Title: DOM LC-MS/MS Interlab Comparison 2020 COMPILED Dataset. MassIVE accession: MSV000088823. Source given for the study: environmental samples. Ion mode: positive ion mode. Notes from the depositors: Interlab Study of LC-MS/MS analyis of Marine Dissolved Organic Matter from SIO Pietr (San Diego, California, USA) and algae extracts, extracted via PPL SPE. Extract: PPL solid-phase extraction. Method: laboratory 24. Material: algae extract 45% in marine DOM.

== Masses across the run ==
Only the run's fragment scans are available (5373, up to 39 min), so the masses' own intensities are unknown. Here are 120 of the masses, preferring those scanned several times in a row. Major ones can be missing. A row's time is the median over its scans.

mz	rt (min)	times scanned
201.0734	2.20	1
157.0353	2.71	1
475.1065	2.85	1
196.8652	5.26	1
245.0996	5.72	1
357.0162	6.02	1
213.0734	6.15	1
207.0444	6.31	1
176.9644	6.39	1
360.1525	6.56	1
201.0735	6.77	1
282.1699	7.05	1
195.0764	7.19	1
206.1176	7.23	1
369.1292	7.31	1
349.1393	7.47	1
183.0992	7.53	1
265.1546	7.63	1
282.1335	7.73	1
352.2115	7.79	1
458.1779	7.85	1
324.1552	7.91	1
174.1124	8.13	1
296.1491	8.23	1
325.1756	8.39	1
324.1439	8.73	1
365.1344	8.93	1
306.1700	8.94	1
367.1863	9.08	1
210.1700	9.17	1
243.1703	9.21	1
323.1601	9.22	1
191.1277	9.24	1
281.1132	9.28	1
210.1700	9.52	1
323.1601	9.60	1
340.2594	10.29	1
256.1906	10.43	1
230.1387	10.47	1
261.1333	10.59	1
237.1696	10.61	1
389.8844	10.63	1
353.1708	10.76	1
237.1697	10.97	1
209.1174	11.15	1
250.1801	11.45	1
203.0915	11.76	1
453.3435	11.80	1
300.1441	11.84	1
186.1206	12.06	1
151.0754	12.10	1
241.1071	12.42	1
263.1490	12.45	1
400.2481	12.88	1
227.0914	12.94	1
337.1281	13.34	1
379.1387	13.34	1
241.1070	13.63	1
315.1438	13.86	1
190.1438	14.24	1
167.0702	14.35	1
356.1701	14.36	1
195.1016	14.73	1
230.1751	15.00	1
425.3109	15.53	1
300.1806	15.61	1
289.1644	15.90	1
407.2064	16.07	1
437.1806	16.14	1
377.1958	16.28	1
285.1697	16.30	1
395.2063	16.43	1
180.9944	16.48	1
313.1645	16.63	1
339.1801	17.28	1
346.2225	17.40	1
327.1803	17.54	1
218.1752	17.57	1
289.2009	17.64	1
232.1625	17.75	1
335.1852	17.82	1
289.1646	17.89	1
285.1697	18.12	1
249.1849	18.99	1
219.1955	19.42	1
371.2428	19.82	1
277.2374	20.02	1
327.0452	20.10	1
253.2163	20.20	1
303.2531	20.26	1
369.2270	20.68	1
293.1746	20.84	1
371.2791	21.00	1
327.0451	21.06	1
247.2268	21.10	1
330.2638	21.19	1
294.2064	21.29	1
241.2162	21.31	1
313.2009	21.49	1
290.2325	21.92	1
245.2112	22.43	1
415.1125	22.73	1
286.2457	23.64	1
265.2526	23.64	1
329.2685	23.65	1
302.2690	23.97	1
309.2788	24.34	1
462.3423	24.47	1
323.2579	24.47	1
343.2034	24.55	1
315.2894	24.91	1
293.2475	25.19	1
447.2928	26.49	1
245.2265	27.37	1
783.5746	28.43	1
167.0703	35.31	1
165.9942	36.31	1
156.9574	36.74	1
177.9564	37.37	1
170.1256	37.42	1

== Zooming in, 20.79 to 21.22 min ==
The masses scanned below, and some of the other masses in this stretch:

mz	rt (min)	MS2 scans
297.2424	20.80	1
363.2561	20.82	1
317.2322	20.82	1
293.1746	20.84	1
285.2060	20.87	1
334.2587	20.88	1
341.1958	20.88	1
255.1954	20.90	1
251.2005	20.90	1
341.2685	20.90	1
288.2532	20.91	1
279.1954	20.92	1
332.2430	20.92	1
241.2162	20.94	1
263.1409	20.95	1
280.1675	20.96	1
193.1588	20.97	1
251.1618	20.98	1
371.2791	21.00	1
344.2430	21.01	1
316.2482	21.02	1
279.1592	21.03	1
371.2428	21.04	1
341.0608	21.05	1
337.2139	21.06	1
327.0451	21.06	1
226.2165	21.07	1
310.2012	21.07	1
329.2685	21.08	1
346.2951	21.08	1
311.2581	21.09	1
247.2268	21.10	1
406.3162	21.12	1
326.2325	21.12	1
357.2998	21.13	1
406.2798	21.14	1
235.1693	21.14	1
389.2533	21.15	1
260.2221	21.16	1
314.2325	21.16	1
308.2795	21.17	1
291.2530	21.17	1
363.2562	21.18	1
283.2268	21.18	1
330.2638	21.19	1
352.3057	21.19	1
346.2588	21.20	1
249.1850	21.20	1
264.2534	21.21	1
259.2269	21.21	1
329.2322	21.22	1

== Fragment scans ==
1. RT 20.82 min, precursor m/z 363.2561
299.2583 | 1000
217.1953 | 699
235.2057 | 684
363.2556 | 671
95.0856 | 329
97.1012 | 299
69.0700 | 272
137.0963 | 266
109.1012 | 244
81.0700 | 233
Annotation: Low-mass fragments fit 137.0963 C9H13O+, 109.1012 C8H13+, 97.1012 C7H13+, 95.0856 C7H11+, 81.0700 C6H9+, 69.0700 C5H9+. Ranked ion formulas (unconfirmed): C19H39O4S+, score 0.35.

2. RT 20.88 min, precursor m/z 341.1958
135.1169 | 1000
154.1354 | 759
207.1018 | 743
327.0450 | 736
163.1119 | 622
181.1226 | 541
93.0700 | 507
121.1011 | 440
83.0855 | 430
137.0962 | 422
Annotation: Ion formula probably C18H29O6+. (p = 0.84).
Peak formulas, by exact mass:
207.1018 C12H15O3+
181.1226 C11H17O2+
163.1119 C11H15O+
137.0962 C9H13O+
135.1169 C10H15+
121.1011 C9H13+
93.0700 C7H9+
83.0855 C6H11+

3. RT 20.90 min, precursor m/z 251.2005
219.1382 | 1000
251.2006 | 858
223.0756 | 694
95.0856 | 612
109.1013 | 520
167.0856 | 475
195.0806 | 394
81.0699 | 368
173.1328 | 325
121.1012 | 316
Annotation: The ion is C16H27O2+. (p = 1.00).
Peak formulas, by exact mass:
251.2006 C16H27O2+ precursor
173.1328 C13H17+
121.1012 C9H13+
109.1013 C8H13+
95.0856 C7H11+
81.0699 C6H9+

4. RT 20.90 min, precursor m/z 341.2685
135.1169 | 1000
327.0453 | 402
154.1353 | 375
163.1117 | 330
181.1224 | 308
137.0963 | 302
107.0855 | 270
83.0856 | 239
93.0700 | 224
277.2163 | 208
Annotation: Ion C20H37O4+, likely [M+H]+ of C20H36O4; structure open. (p = 0.86).
Peak formulas, by exact mass:
277.2163 C18H29O2+
181.1224 C11H17O2+
163.1117 C11H15O+
137.0963 C9H13O+
135.1169 C10H15+
107.0855 C8H11+
93.0700 C7H9+
83.0856 C6H11+

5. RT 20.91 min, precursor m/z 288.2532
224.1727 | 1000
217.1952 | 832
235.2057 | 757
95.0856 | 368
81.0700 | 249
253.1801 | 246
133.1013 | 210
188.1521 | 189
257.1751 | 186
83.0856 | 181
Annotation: Ion C16H34NO3+, likely [M+NH4]+ of C16H30O3; structure open. (p = 0.96).
Peak formulas, by exact mass:
235.2057 C16H27O+ loss of 2 H2O + NH3
217.1952 C16H25+
133.1013 C10H13+
95.0856 C7H11+
83.0856 C6H11+
81.0700 C6H9+

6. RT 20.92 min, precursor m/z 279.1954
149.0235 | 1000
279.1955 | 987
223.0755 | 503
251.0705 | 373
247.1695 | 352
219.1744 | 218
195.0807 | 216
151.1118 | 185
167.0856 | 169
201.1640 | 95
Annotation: The ion is C17H27O3+.

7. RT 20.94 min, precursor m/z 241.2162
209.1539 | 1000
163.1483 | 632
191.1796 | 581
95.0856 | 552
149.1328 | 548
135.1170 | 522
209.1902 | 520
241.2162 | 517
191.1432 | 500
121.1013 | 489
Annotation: The ion is C15H29O2+. (p = 1.00).
Peak formulas, by exact mass:
241.2162 C15H29O2+ precursor
209.1902 C14H25O+ loss of CH4O
191.1796 C14H23+
163.1483 C12H19+
121.1013 C9H13+
95.0856 C7H11+

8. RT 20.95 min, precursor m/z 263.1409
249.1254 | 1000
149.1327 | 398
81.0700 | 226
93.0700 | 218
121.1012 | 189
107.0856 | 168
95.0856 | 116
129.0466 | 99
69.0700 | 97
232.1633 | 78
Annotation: Low-mass fragments fit 149.1327 C11H17+, 121.1012 C9H13+, 107.0856 C8H11+, 95.0856 C7H11+, 93.0700 C7H9+, 81.0700 C6H9+, 69.0700 C5H9+. Ranked ion formulas (unconfirmed): C14H24KO2+, score 0.10; C12H24O4P+, score 0.09.

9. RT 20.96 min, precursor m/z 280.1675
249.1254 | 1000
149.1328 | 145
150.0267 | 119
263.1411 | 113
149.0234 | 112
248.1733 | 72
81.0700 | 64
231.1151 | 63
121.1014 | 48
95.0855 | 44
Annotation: Mass differences fit NH3 to 263.1411, CH5N to 249.1254. Low-mass fragments fit 149.1328 C11H17+, 81.0700 C6H9+.

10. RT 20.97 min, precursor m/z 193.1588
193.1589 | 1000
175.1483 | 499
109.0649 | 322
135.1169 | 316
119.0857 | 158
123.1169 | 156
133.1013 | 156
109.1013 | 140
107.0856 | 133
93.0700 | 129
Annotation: The ion is C13H21O+. (p = 1.00).
Peak formulas, by exact mass:
193.1589 C13H21O+ precursor
175.1483 C13H19+ loss of H2O
135.1169 C10H15+ loss of C3H6O
133.1013 C10H13+ loss of C3H8O
123.1169 C9H15+ loss of C4H6O
119.0857 C9H11+ loss of C4H10O
109.1013 C8H13+ loss of C5H8O
109.0649 C7H9O+ loss of C6H12
107.0856 C8H11+ loss of C5H10O
93.0700 C7H9+

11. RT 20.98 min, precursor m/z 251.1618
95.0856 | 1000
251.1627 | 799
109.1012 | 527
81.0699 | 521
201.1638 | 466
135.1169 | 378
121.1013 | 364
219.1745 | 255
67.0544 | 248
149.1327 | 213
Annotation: Ion C13H24NaO3+, likely [M+Na]+ of C13H24O3; structure open. (p = 0.72).
Peak formulas, by exact mass:
251.1627 C13H24NaO3+ precursor
149.1327 C11H17+
135.1169 C10H15+
121.1013 C9H13+
109.1012 C8H13+
95.0856 C7H11+
81.0699 C6H9+
67.0544 C5H7+

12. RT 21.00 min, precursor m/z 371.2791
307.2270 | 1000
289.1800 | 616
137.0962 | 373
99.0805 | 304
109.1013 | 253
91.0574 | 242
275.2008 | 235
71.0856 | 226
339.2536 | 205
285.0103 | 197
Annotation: Ion C21H39O5+, likely [M+H]+ of C21H38O5; structure open. (p = 0.88). Likely class: Fatty Acyls.
Peak formulas, by exact mass:
339.2536 C20H35O4+ loss of CH4O
307.2270 C19H31O3+
275.2008 C18H27O2+
137.0962 C9H13O+
109.1013 C8H13+
99.0805 C6H11O+
71.0856 C5H11+

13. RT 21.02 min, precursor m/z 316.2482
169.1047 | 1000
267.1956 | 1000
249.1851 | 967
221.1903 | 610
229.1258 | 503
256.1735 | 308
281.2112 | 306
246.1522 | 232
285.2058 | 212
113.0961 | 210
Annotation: Ion C17H34NO4+, likely [M+NH4]+ of C17H30O4; structure open. (p = 0.95).
Peak formulas, by exact mass:
285.2058 C16H29O4+ loss of CH5N
281.2112 C17H29O3+ loss of H2O + NH3
267.1956 C16H27O3+
249.1851 C16H25O2+
221.1903 C15H25O+
113.0961 C7H13O+

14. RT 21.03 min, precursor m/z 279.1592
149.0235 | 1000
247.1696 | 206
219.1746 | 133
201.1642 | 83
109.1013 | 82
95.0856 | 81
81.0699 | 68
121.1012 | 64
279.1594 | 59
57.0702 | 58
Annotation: [M+H]+ of C16H22O4; a weak lead is Butyl isobutyl phthalate, CCCCOC(=O)c1ccccc1C(=O)OCC(C)C or something close to it. (p = 0.52). Likely class: Benzene and substituted derivatives.
Peak formulas, by exact mass:
279.1594 C16H23O4+ precursor
201.1642 C15H21+ loss of CH2O4
149.0235 C8H5O3+
121.1012 C9H13+
109.1013 C8H13+
95.0856 C7H11+
81.0699 C6H9+
57.0702 C4H9+

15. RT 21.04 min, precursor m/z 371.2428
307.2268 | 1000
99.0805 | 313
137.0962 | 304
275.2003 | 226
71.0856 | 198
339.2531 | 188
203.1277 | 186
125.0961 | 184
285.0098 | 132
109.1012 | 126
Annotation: Ion C20H35O6+, likely [M+H]+ of C20H34O6; structure open. (p = 0.86).
Peak formulas, by exact mass:
307.2268 C19H31O3+ loss of CH2O2 + H2O
275.2003 C18H27O2+
203.1277 C10H19O4+
137.0962 C9H13O+
125.0961 C8H13O+
109.1012 C8H13+
99.0805 C6H11O+
71.0856 C5H11+

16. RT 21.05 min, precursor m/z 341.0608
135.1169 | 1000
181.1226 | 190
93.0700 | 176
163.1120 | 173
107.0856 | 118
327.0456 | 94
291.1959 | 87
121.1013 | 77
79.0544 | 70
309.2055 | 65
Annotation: Low-mass fragments fit 135.1169 C10H15+, 121.1013 C9H13+, 107.0856 C8H11+, 93.0700 C7H9+, 79.0544 C6H7+. Ranked ion formulas (unconfirmed): C13H18BrN4O2+, score 0.33.

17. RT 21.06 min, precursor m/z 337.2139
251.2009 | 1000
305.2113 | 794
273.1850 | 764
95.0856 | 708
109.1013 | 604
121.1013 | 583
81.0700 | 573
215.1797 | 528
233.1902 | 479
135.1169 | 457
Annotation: Low-mass fragments fit 135.1169 C10H15+, 121.1013 C9H13+, 109.1013 C8H13+, 95.0856 C7H11+, 81.0700 C6H9+.

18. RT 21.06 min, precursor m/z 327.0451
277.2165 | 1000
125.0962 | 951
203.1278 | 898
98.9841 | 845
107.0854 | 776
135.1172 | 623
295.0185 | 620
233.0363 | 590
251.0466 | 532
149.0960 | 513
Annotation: Mass differences fit CH4O to 295.0185. Low-mass fragments fit 125.0962 C8H13O+, 107.0854 C8H11+.

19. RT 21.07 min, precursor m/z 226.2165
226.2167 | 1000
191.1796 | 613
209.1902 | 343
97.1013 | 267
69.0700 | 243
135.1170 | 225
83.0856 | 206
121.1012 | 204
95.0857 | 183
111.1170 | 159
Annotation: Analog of FA 18:1 amide; mass difference -56.0626, -C4H8. That gives C14H27NO ([M+H]+). Suggests C4H8 fewer (shorter chain).
Peak formulas, by exact mass:
226.2167 C14H28NO+ precursor
209.1902 C14H25O+ loss of NH3
191.1796 C14H23+ loss of H2O + NH3
121.1012 C9H13+
111.1170 C8H15+
97.1013 C7H13+
95.0857 C7H11+
83.0856 C6H11+
69.0700 C5H9+

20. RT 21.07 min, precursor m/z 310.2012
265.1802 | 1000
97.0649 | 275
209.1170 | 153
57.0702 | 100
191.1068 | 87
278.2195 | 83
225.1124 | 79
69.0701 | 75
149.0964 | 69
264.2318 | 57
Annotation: The ion is C17H28NO4+. (p = 0.99).
Peak formulas, by exact mass:
265.1802 C16H25O3+ loss of CH3NO
225.1124 C12H17O4+ loss of C5H11N
209.1170 C12H17O3+
191.1068 C12H15O2+
149.0964 C10H13O+
97.0649 C6H9O+
69.0701 C5H9+
57.0702 C4H9+

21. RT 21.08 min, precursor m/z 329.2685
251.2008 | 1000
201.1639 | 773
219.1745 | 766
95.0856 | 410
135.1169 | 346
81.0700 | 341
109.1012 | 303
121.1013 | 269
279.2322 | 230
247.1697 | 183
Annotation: Ion C19H37O4+, likely [M+H]+ of C19H36O4; structure open. (p = 0.84).
Peak formulas, by exact mass:
279.2322 C18H31O2+
251.2008 C16H27O2+
135.1169 C10H15+
121.1013 C9H13+
109.1012 C8H13+
95.0856 C7H11+
81.0700 C6H9+

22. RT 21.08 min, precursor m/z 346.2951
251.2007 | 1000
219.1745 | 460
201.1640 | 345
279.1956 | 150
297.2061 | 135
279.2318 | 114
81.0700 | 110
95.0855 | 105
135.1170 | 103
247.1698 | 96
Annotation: Elutes with scan 21, and the two masses fit one molecule, C19H36O4, as [M+H]+ there and [M+NH4]+ here. That would make the ion C19H40NO4+.
Peak formulas, by exact mass:
279.2318 C18H31O2+
251.2007 C16H27O2+
135.1170 C10H15+
95.0855 C7H11+
81.0700 C6H9+

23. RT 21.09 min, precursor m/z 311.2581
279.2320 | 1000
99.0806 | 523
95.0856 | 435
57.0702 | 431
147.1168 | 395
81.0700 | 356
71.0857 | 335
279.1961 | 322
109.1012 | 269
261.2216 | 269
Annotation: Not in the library, but it fragments like FA 18:2;O offset by +14.0157 = +CH2. Formula C19H34O3, [M+H]+. The scaffold is a hypothesis.
Peak formulas, by exact mass:
279.2320 C18H31O2+ loss of CH4O
261.2216 C18H29O+
147.1168 C11H15+
109.1012 C8H13+
99.0806 C6H11O+
95.0856 C7H11+
81.0700 C6H9+
71.0857 C5H11+
57.0702 C4H9+

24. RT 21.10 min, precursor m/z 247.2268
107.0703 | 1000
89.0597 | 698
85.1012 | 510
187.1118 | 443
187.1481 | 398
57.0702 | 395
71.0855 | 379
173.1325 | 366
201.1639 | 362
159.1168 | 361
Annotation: Ion C14H31O3+, likely [M+H]+ of C14H30O3; structure open.

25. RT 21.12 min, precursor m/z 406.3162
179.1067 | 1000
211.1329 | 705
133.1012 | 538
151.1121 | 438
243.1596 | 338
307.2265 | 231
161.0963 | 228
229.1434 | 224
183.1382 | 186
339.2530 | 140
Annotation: Ion formula probably C21H44NO6+. (p = 0.56).
Peak formulas, by exact mass:
339.2530 C20H35O4+
307.2265 C19H31O3+
211.1329 C12H19O3+
183.1382 C11H19O2+
179.1067 C11H15O2+
161.0963 C11H13O+
151.1121 C10H15O+
133.1012 C10H13+

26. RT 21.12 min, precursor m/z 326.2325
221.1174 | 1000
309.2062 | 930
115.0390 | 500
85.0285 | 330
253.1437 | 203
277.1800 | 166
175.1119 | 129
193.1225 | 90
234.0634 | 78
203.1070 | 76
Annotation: Ion formula probably C18H32NO4+. (p = 0.82).
Peak formulas, by exact mass:
309.2062 C18H29O4+ loss of NH3
277.1800 C17H25O3+
253.1437 C14H21O4+ loss of C4H11N
193.1225 C12H17O2+
175.1119 C12H15O+
115.0390 C5H7O3+
85.0285 C4H5O2+

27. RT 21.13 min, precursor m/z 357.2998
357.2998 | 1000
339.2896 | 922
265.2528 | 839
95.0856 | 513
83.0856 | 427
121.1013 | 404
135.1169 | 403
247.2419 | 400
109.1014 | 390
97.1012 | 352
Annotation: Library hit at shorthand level: MG 18:1 | C21H40O4 | [M+H]+. (monoacylglycerol).
Peak formulas, by exact mass:
357.2998 C21H41O4+ precursor
339.2896 C21H39O3+ loss of H2O
265.2528 C18H33O+ loss of C3H8O3
247.2419 C18H31+
135.1169 C10H15+
121.1013 C9H13+
109.1014 C8H13+
97.1012 C7H13+
95.0856 C7H11+
83.0856 C6H11+

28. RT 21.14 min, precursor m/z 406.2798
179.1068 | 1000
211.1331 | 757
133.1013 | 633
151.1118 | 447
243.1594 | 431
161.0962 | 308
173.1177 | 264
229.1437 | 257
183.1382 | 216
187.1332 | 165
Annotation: Ion C20H40NO7+, likely [M+NH4]+ of C20H36O7; structure open. (p = 0.95).
Peak formulas, by exact mass:
243.1594 C13H23O4+
229.1437 C12H21O4+
211.1331 C12H19O3+
187.1332 C10H19O3+
183.1382 C11H19O2+
179.1068 C11H15O2+
173.1177 C9H17O3+
161.0962 C11H13O+
151.1118 C10H15O+
133.1013 C10H13+

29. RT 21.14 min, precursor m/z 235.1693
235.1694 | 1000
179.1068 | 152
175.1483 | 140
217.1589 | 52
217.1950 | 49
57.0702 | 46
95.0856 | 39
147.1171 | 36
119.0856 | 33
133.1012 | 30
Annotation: The ion is C15H23O2+. (p = 1.00).
Peak formulas, by exact mass:
235.1694 C15H23O2+ precursor
217.1589 C15H21O+ loss of H2O
179.1068 C11H15O2+ loss of C4H8
175.1483 C13H19+ loss of C2H4O2
147.1171 C11H15+ loss of C4H8O2
133.1012 C10H13+
119.0856 C9H11+
95.0856 C7H11+
57.0702 C4H9+

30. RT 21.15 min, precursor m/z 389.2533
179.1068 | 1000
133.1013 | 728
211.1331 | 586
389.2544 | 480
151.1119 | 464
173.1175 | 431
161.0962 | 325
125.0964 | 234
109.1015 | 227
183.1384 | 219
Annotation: Appears at about the same time as scan 28, and together they fit one molecule, C20H36O7, as [M+NH4]+ there and [M+H]+ here. That would make the ion C20H37O7+.
Peak formulas, by exact mass:
389.2544 C20H37O7+ precursor
211.1331 C12H19O3+
183.1384 C11H19O2+
179.1068 C11H15O2+
173.1175 C9H17O3+
161.0962 C11H13O+
151.1119 C10H15O+
133.1013 C10H13+
125.0964 C8H13O+
109.1015 C8H13+

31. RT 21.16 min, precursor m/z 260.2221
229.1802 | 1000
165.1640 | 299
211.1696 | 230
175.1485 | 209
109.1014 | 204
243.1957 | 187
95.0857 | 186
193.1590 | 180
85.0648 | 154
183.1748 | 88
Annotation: The ion is C14H30NO3+. (p = 1.00). Likely class: Fatty Acyls.
Peak formulas, by exact mass:
243.1957 C14H27O3+ loss of NH3
229.1802 C13H25O3+ loss of CH5N
211.1696 C13H23O2+
193.1590 C13H21O+
183.1748 C12H23O+ loss of C2H7NO2
175.1485 C13H19+
165.1640 C12H21+
109.1014 C8H13+
95.0857 C7H11+
85.0648 C5H9O+

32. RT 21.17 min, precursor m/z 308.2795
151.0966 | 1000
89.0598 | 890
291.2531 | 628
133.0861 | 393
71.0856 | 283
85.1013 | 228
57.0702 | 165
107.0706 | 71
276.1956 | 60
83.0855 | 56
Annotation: Ion C16H38NO4+, likely [M+NH4]+ of C16H34O4; structure open. (p = 0.96). Likely class: Organooxygen compounds.
Ranked candidates for C16H34O4 [M+NH4]+:
2-[2-(2-decoxyethoxy)ethoxy]ethanol, CCCCCCCCCCOCCOCCOCCO, p=49%
2-[2-[2-(8-methylnonoxy)ethoxy]ethoxy]ethanol, CC(C)CCCCCCCOCCOCCOCCO, p=14%
2-[2-[2-(3-methylnonoxy)ethoxy]ethoxy]ethanol, CCCCCCC(C)CCOCCOCCOCCO, p=6%
2-[2-[2-(7-methylnonoxy)ethoxy]ethoxy]ethanol, CCC(C)CCCCCCOCCOCCOCCO, p=4%
other, p=27%
Peak formulas, by exact mass:
291.2531 C16H35O4+ loss of NH3
151.0966 C6H15O4+
107.0706 C4H11O3+
85.1013 C6H13+
83.0855 C6H11+
71.0856 C5H11+
57.0702 C4H9+

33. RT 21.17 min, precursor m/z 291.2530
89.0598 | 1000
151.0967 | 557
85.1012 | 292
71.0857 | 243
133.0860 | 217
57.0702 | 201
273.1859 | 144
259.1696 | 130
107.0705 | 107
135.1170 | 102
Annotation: Elutes with scan 32, and together they fit one molecule, C16H34O4, as [M+NH4]+ there and [M+H]+ here. So this ion is probably C16H35O4+.
Peak formulas, by exact mass:
151.0967 C6H15O4+
135.1170 C10H15+
107.0705 C4H11O3+
85.1012 C6H13+
71.0857 C5H11+
57.0702 C4H9+

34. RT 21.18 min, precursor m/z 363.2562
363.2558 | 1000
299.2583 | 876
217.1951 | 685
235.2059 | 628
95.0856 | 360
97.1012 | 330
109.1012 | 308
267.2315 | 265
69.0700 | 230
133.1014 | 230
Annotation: Low-mass fragments fit 133.1014 C10H13+, 109.1012 C8H13+, 97.1012 C7H13+, 95.0856 C7H11+, 69.0700 C5H9+. Ranked ion formulas (unconfirmed): C19H39O4S+, score 0.42.

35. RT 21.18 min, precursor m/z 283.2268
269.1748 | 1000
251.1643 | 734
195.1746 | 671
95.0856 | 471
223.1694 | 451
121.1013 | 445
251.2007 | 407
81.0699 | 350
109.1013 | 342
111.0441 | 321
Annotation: The ion is C17H31O3+. (p = 0.99).
Peak formulas, by exact mass:
251.2007 C16H27O2+ loss of CH4O
223.1694 C14H23O2+ loss of C3H8O
195.1746 C13H23O+ loss of C4H8O2
121.1013 C9H13+
111.0441 C6H7O2+
109.1013 C8H13+
95.0856 C7H11+
81.0699 C6H9+

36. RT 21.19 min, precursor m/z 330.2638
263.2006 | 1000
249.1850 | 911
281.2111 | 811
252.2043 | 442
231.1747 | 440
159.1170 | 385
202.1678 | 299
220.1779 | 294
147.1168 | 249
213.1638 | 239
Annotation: Ion C18H36NO4+, likely [M+NH4]+ of C18H32O4; structure open. (p = 0.99).
Peak formulas, by exact mass:
281.2111 C17H29O3+
263.2006 C17H27O2+
249.1850 C16H25O2+
231.1747 C16H23O+
213.1638 C16H21+
159.1170 C12H15+
147.1168 C11H15+

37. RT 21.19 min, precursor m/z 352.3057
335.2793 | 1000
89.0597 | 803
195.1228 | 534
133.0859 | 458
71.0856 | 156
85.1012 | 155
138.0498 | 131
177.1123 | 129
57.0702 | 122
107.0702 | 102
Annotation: Ion C18H42NO5+, likely [M+NH4]+ of C18H38O5; structure open. (p = 0.96). Likely class: Organooxygen compounds.
Ranked candidates for C18H38O5 [M+NH4]+:
2-[2-[2-(2-decoxyethoxy)ethoxy]ethoxy]ethanol, CCCCCCCCCCOCCOCCOCCOCCO, p=37%
2-[2-[2-[2-(8-methylnonoxy)ethoxy]ethoxy]ethoxy]ethanol, CC(C)CCCCCCCOCCOCCOCCOCCO, p=5%
other, p=58%
Peak formulas, by exact mass:
335.2793 C18H39O5+ loss of NH3
195.1228 C8H19O5+
107.0702 C4H11O3+
85.1012 C6H13+
71.0856 C5H11+
57.0702 C4H9+

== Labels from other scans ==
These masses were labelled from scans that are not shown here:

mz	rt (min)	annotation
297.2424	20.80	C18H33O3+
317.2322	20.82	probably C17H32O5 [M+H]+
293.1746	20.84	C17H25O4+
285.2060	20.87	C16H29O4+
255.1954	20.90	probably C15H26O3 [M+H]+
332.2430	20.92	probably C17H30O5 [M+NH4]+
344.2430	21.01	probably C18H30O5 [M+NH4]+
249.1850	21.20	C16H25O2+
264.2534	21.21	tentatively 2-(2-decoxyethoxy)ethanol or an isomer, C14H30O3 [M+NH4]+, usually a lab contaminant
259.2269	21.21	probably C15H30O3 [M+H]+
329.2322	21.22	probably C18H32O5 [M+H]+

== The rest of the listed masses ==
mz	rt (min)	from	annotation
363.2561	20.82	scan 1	not assigned
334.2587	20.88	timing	probably [M+NH4]+ of the molecule that gives 317.2322 (C17H32O5)
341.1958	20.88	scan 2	tentatively C18H29O6+
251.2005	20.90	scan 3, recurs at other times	C16H27O2+ (perhaps background, or a peak's tail)
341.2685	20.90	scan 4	probably C20H36O4 [M+H]+
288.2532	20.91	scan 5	probably C16H30O3 [M+NH4]+
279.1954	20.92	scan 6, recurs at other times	probably C17H27O3+ (perhaps background, or a peak's tail)
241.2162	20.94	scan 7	C15H29O2+
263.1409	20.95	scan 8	not assigned
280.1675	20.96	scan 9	not assigned
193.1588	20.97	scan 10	C13H21O+
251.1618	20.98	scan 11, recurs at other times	probably C13H24O3 [M+Na]+ (perhaps background, or a peak's tail)
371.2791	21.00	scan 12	probably C21H38O5 [M+H]+
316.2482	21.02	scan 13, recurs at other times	probably C17H30O4 [M+NH4]+ (perhaps background, or a peak's tail)
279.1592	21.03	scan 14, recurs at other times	tentatively Butyl isobutyl phthalate or an isomer, C16H22O4 [M+H]+, usually a lab contaminant (perhaps background, or a peak's tail)
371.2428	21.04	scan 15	probably C20H34O6 [M+H]+
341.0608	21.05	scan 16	not assigned
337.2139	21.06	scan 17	not assigned
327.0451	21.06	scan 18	not assigned
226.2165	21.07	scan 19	probably C14H27NO [M+H]+
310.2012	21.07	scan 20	C17H28NO4+
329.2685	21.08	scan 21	probably C19H36O4 [M+H]+
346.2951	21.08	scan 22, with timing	probably [M+NH4]+ of the molecule that gives 329.2685 (C19H36O4)
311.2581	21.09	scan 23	probably C19H34O3 [M+H]+
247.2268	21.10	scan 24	probably C14H30O3 [M+H]+
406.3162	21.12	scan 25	tentatively C21H44NO6+
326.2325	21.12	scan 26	tentatively C18H32NO4+
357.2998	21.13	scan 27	putatively MG 18:1, C21H40O4 [M+H]+
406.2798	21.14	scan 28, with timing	probably [M+NH4]+ of the molecule that gives 389.2533 (C20H36O7)
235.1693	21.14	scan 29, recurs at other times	C15H23O2+ (perhaps background, or a peak's tail)
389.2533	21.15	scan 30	probably C20H36O7 [M+H]+
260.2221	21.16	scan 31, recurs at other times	C14H30NO3+ (perhaps background, or a peak's tail)
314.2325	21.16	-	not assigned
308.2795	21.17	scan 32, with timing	probably [M+NH4]+ of the molecule that gives 291.2530 (C16H34O4)
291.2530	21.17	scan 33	probably C16H34O4 [M+H]+
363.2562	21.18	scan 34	not assigned
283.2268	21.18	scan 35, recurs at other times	C17H31O3+ (perhaps background, or a peak's tail)
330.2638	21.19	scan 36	probably C18H32O4 [M+NH4]+
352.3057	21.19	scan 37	probably C18H38O5 [M+NH4]+
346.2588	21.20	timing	probably [M+NH4]+ of the molecule that gives 329.2322 (C18H32O5)

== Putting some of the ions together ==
- At 20.82 min, 2 masses probably come from one molecule, C17H32O5: 317.2322 [M+H]+ and 334.2587 [M+NH4]+.
- At 21.08 min, 2 masses probably come from one molecule, C19H36O4: 329.2685 [M+H]+ and 346.2951 [M+NH4]+.
- At 21.15 min, 2 masses probably come from one molecule, C20H36O7: 389.2533 [M+H]+ and 406.2798 [M+NH4]+.
- At 21.17 min, 2 masses probably come from one molecule, C16H34O4: 291.2530 [M+H]+ and 308.2795 [M+NH4]+.
- At 21.22 min, 2 masses probably come from one molecule, C18H32O5: 329.2322 [M+H]+ and 346.2588 [M+NH4]+.